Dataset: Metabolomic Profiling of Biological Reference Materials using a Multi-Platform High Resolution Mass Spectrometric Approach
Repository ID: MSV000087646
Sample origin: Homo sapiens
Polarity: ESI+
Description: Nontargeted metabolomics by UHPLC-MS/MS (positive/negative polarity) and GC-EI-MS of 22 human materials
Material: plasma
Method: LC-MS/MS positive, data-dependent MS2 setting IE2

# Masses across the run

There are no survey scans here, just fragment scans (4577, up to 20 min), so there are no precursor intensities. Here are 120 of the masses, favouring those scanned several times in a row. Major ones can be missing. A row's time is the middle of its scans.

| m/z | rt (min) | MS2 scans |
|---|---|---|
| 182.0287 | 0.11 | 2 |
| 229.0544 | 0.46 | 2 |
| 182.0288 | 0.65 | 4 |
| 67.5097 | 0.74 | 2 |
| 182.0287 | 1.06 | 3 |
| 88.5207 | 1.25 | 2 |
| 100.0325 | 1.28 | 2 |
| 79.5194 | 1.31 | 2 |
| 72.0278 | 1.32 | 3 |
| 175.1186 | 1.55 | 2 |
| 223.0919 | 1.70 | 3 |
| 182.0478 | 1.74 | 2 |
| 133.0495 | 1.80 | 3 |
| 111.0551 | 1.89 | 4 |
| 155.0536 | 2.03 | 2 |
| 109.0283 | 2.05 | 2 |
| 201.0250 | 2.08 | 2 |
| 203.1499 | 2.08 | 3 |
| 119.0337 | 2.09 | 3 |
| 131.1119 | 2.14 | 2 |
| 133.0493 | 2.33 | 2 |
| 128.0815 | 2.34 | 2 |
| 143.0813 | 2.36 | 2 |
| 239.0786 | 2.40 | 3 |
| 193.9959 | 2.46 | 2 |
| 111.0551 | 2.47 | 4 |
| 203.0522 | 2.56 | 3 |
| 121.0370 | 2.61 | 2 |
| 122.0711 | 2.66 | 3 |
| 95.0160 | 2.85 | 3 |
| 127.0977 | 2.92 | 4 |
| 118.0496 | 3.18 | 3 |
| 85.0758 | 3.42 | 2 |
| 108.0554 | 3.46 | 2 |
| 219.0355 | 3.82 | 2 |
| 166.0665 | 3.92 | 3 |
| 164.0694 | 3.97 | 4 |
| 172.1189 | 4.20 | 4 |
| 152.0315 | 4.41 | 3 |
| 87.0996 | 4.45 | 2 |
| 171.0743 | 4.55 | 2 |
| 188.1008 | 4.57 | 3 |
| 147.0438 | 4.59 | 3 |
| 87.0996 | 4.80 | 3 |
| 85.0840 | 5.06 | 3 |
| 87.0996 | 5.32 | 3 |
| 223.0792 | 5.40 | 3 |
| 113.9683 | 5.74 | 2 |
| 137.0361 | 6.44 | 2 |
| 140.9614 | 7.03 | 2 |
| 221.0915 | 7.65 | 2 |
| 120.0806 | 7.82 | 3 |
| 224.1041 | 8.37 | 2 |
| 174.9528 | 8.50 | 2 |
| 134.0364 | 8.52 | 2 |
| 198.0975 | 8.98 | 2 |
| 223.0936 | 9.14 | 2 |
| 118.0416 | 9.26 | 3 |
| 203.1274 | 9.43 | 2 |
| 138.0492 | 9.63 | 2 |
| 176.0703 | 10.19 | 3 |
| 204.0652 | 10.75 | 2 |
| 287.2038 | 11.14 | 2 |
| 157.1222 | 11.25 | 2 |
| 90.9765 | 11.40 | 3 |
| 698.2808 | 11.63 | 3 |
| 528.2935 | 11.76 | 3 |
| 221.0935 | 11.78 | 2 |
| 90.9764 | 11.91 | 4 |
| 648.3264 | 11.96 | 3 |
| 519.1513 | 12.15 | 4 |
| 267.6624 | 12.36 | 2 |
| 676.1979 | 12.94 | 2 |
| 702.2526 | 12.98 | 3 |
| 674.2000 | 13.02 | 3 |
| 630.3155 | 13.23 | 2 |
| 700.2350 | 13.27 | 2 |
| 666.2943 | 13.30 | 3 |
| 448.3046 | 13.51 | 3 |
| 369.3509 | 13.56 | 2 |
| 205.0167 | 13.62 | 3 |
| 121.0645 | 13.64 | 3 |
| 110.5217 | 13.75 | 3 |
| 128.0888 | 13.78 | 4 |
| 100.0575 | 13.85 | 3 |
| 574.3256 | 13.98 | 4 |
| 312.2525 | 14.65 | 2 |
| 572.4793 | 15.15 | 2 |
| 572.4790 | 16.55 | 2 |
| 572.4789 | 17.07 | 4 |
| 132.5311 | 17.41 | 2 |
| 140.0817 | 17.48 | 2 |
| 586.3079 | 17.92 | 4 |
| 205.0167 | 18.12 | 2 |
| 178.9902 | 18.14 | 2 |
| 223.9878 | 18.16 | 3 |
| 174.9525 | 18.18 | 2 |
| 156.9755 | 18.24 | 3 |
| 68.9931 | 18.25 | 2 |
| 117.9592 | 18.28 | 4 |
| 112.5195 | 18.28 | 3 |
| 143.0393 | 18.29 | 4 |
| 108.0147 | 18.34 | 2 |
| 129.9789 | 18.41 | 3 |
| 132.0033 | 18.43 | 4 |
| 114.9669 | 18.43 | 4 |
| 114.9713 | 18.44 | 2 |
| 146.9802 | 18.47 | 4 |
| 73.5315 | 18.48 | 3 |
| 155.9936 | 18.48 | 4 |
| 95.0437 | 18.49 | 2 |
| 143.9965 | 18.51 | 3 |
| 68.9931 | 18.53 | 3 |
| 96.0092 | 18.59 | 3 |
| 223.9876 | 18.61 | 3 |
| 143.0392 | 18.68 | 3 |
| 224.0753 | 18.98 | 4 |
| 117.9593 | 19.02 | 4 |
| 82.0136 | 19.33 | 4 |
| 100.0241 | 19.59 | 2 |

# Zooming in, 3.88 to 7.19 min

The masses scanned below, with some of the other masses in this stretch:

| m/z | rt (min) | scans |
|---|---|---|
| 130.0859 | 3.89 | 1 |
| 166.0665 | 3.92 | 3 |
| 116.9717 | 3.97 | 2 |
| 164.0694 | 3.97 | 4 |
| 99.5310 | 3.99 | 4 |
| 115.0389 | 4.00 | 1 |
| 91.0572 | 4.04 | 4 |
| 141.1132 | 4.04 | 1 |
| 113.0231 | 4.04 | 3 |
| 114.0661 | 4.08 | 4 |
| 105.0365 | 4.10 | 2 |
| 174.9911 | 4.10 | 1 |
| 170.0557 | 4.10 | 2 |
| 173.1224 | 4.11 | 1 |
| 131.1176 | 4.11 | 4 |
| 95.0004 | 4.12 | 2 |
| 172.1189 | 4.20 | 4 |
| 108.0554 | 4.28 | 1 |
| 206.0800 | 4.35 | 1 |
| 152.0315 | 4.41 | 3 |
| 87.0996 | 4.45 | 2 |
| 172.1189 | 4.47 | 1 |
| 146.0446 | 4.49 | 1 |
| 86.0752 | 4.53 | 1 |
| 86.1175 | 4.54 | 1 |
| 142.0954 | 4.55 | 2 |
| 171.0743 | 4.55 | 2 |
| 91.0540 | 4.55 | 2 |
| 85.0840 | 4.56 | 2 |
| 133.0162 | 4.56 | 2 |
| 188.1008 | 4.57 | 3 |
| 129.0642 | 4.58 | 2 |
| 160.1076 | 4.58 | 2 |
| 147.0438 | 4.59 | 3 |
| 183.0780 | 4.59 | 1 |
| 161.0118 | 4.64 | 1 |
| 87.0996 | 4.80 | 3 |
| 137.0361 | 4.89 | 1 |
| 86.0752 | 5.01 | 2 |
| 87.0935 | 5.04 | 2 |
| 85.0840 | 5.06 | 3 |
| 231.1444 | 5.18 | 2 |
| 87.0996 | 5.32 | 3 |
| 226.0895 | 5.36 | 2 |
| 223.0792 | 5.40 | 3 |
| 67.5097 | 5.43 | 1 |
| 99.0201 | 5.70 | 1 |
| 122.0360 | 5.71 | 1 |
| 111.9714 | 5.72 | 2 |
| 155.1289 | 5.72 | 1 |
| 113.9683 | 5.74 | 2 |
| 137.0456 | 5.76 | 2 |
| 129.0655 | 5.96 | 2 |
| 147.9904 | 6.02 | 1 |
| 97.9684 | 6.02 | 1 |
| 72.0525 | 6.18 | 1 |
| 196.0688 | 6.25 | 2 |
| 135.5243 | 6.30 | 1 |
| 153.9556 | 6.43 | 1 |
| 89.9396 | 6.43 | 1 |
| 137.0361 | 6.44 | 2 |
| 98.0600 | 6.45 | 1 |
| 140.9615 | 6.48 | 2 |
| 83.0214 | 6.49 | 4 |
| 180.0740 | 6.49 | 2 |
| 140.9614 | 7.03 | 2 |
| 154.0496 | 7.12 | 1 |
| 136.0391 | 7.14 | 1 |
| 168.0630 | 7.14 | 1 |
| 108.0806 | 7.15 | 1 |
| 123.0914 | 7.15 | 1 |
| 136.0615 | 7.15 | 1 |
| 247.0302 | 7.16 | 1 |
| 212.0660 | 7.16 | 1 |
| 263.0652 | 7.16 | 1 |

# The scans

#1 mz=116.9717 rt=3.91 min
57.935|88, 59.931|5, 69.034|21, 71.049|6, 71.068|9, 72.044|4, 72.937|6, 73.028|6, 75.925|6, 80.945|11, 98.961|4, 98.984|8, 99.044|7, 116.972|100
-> Likely inorganic or metal-containing ion.

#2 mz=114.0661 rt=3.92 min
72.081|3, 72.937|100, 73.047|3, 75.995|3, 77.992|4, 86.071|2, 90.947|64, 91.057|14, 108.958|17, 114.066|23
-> Composition C4H8N3O+; not identified further. This scan alone may not settle the call. Some main peaks are unassigned, so the spectrum may be mixed.

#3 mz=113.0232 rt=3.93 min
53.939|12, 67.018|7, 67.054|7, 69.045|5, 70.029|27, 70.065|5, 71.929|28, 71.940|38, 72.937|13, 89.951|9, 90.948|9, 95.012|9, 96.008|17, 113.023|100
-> Precursor loses H2O to 95.012, CH2O2 to 67.018. Low-mass fragments fit 95.012 C5H3O2+, 67.018 C4H3O+.

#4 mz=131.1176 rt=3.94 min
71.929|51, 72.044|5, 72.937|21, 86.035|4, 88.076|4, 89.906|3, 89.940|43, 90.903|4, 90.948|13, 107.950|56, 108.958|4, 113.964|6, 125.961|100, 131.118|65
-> Composition C6H15N2O+; not identified further. Some main peaks are unassigned, so the spectrum may be mixed.

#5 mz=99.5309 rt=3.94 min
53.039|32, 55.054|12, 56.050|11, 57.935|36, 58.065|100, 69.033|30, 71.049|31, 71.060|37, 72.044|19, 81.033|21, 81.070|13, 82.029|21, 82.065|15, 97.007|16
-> No confident match or formula.

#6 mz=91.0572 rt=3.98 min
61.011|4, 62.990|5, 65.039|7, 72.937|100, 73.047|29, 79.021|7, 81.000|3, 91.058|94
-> Precursor loses H2O to 73.047.

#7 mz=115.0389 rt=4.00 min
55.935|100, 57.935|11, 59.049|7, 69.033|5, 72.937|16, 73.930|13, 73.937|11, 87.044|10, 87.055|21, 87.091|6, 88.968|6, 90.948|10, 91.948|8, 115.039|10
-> Composition C5H7O3+; not identified further. This scan alone may not settle the call. Some main peaks are unassigned, so the spectrum may be mixed.

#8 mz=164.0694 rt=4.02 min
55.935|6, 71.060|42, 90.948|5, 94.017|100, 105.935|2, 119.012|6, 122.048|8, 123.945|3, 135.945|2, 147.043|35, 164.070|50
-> Likely formula C4H10ClN5 ([M+H]+, ion C4H11ClN5+). Likely class: Organonitrogen compounds.
Peak assignments: 71.060: C3H7N2+ (CH4ClN3 lost); 122.048: C3H9ClN3+ (CH2N2 lost); 147.043: C4H8ClN4+ (NH3 lost); 164.070: precursor

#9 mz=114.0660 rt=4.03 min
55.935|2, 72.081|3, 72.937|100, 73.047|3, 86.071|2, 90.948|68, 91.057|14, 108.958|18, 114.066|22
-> Composition C4H8N3O+; not identified further. This scan alone may not settle the call. Some main peaks are unassigned, so the spectrum may be mixed.

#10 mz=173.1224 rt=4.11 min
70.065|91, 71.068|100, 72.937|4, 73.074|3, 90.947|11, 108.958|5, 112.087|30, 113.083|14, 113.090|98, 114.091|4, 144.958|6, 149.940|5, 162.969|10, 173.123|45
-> Composition C6H14N5O+; not identified further. The selected precursor is its M+1 isotope peak.

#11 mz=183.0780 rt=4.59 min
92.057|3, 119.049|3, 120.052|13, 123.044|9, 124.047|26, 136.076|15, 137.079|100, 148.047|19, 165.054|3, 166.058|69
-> Low-mass fragments fit 136.076 C8H10NO+, 123.044 C7H7O2+. Often a marker: 136.076 (tyrosine immonium); isomers are possible.

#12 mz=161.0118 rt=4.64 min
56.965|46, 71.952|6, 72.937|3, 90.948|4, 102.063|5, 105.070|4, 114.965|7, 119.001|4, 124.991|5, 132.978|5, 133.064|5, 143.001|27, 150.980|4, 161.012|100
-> Precursor loses H2O to 143.001, 2 H2O to 124.991.

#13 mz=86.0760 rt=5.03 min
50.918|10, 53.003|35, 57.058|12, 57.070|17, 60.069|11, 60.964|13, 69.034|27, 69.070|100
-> Not annotated.

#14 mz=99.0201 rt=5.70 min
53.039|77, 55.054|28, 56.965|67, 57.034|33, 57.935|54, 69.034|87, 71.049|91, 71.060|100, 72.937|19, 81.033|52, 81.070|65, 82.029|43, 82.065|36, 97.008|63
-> Unassigned.

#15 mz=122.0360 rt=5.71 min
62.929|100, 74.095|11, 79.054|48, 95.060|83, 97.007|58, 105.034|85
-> Unassigned.

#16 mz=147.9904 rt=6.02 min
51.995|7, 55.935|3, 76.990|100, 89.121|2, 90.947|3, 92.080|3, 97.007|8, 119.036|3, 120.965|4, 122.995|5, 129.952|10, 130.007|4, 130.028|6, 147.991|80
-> Likely formula C3H2ClN3O2 ([M+H]+, ion C3H3ClN3O2+).

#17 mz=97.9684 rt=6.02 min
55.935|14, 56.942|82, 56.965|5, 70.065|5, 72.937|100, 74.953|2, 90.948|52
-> Likely inorganic or metal-containing ion.

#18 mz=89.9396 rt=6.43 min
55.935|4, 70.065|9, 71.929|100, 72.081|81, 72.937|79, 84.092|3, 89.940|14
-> Likely inorganic or metal-containing ion.

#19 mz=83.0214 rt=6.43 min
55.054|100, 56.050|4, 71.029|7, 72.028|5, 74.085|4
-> Likely formula CH4N2O ([M+Na]+, ion CH4N2NaO+).

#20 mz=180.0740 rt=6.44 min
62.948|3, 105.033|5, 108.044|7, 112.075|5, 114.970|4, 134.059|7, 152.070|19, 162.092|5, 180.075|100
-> Ion formula probably C6H11N3NaO2+. This ion alone may not settle the call.

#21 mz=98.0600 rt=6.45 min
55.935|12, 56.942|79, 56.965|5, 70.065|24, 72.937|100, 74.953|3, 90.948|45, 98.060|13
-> Composition C5H8NO+; not identified further. Some main peaks are unassigned, so the spectrum may be mixed.

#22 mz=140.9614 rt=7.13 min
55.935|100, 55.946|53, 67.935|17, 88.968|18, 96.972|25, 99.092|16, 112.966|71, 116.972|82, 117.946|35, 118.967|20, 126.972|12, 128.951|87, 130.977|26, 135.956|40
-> Likely inorganic or metal-containing ion.

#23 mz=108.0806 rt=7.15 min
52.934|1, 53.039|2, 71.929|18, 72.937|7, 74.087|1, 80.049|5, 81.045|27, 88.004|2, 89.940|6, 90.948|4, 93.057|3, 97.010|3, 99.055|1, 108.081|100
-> Ion formula probably C7H10N+. Possibly formed in the source.

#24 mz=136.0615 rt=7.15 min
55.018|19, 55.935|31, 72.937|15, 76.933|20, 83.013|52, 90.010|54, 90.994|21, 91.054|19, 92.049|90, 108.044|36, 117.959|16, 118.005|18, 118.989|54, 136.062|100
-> Ion formula probably C5H6N5+. Some main peaks are unassigned, so the spectrum may be mixed.

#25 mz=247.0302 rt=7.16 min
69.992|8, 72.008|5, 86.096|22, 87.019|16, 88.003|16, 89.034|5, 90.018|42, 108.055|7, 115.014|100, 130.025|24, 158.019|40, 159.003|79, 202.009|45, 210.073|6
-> Formula only (level 4): C6H6N4O7, [M+H]+.
Peak assignments: 69.992: C2NO2+ (C4H7N3O5 lost); 72.008: C2H2NO2+ (C4H5N3O5 lost); 87.019: C2H3N2O2+ (C4H4N2O5 lost); 88.003: C2H2NO3+ (C4H5N3O4 lost); 89.034: C2H5N2O2+ (C4H2N2O5 lost); 90.018: C2H4NO3+ (C4H3N3O4 lost); 115.014: C3H3N2O3+ (C3H4N2O4 lost); 130.025: C3H4N3O3+ (C3H3NO4 lost); 158.019: C4H4N3O4+ (C2H3NO3 lost); 159.003: C4H3N2O5+ (C2H4N2O2 lost); 202.009: C5H4N3O6+ (CH3NO lost)

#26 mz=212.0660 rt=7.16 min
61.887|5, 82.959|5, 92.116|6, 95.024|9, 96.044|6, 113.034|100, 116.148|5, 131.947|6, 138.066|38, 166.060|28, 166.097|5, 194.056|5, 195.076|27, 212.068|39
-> Likely formula C8H9N3O4 ([M+H]+, ion C8H10N3O4+).
Peak assignments: 95.024: C4H3N2O+ (C4H7NO3 lost); 96.044: C5H6NO+ (C3H4N2O3 lost); 113.034: C4H5N2O2+ (C4H5NO2 lost); 138.066: C6H8N3O+ (C2H2O3 lost); 166.060: C7H8N3O2+ (CH2O2 lost); 194.056: C8H8N3O3+ (H2O lost); 212.068: precursor

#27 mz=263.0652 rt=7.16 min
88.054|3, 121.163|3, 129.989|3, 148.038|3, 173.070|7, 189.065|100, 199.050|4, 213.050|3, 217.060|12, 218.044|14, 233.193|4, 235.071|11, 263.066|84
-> Likely formula C12H10N2O5 ([M+H]+, ion C12H11N2O5+).
Peak assignments: 173.070: C10H9N2O+ (C2H2O4 lost); 189.065: C10H9N2O2+ (C2H2O3 lost); 217.060: C11H9N2O3+ (CH2O2 lost); 218.044: C11H8NO4+ (CH3NO lost); 235.071: C11H11N2O4+ (CO lost); 263.066: precursor
Structure candidates for C12H10N2O5 [M+H]+, most likely first: O=CNC(CN1C(=O)c2ccccc2C1=O)C(=O)O (in silico): 0.18; not listed: 0.82

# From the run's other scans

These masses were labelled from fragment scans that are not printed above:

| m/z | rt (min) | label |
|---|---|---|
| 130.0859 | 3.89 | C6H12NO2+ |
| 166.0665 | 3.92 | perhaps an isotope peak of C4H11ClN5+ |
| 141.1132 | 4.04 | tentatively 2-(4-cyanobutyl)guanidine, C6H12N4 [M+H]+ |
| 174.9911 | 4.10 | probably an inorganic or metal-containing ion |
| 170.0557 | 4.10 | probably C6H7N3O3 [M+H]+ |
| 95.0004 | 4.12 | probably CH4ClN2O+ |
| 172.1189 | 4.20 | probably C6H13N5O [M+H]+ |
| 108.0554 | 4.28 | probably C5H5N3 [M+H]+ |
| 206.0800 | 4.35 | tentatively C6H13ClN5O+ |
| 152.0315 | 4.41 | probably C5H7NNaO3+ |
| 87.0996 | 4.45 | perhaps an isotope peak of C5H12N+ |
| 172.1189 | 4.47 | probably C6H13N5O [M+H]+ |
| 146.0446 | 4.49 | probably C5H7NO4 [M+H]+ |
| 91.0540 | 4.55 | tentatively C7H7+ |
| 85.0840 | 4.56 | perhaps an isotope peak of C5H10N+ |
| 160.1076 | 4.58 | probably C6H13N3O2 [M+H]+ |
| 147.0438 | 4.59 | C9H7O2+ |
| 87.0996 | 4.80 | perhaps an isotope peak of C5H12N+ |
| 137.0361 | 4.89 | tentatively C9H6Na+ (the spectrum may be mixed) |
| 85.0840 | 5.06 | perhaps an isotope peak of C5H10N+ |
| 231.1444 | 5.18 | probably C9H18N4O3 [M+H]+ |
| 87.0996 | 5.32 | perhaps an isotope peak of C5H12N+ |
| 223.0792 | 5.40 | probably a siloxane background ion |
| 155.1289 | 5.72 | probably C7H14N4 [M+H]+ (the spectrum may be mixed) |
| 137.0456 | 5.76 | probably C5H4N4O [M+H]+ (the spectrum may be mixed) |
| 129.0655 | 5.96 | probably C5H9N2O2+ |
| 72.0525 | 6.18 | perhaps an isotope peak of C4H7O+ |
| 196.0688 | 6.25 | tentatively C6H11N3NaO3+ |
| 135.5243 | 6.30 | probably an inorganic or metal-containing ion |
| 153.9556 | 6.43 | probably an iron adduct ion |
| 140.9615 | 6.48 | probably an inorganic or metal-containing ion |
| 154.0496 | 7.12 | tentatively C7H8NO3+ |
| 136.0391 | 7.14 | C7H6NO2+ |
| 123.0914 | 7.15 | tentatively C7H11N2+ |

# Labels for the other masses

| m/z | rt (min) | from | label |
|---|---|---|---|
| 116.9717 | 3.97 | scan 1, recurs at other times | probably an inorganic or metal-containing ion (perhaps background, or a peak's tail) |
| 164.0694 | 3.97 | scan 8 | probably C4H10ClN5 [M+H]+ |
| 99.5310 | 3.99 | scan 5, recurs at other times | not assigned (perhaps background, or a peak's tail) |
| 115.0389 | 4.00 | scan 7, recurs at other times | probably C5H7O3+ (the spectrum may be mixed) (perhaps background, or a peak's tail) |
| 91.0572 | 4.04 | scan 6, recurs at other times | not assigned (perhaps background, or a peak's tail) |
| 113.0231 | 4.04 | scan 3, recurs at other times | not assigned (perhaps background, or a peak's tail) |
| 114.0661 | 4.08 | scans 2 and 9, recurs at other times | probably C4H8N3O+ (the spectrum may be mixed) (perhaps background, or a peak's tail) |
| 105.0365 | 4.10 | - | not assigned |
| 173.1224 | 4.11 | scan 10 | perhaps an isotope peak of C6H14N5O+ |
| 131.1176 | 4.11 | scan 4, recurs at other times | probably C6H15N2O+ (the spectrum may be mixed) (perhaps background, or a peak's tail) |
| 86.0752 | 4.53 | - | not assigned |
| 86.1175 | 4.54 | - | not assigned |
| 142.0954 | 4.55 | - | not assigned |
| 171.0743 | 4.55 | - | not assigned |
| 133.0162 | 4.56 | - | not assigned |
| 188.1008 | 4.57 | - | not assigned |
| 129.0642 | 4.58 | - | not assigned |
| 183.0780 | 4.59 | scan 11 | not assigned |
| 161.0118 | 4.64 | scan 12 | not assigned |
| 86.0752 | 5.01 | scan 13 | not assigned |
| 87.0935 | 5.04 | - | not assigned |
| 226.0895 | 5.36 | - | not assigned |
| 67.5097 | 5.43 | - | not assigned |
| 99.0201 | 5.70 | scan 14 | not assigned |
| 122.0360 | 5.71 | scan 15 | not assigned |
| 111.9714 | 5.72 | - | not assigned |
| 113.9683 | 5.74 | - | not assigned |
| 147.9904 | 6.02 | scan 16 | probably C3H2ClN3O2 [M+H]+ |
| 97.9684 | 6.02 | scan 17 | probably an inorganic or metal-containing ion |
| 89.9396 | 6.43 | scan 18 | probably an inorganic or metal-containing ion |
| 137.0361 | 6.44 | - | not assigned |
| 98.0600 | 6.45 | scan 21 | probably C5H8NO+ (the spectrum may be mixed) |
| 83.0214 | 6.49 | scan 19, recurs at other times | probably CH4N2O [M+Na]+ (perhaps background, or a peak's tail) |
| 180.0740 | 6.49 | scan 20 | tentatively C6H11N3NaO2+ |
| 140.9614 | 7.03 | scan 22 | probably an inorganic or metal-containing ion |
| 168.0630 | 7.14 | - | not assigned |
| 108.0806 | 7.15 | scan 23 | tentatively C7H10N+ |
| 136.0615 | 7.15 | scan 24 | tentatively C5H6N5+ (the spectrum may be mixed) |
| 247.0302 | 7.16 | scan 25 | probably C6H6N4O7 [M+H]+ |
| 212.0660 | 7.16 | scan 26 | probably C8H9N3O4 [M+H]+ |
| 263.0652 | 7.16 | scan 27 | probably C12H10N2O5 [M+H]+ |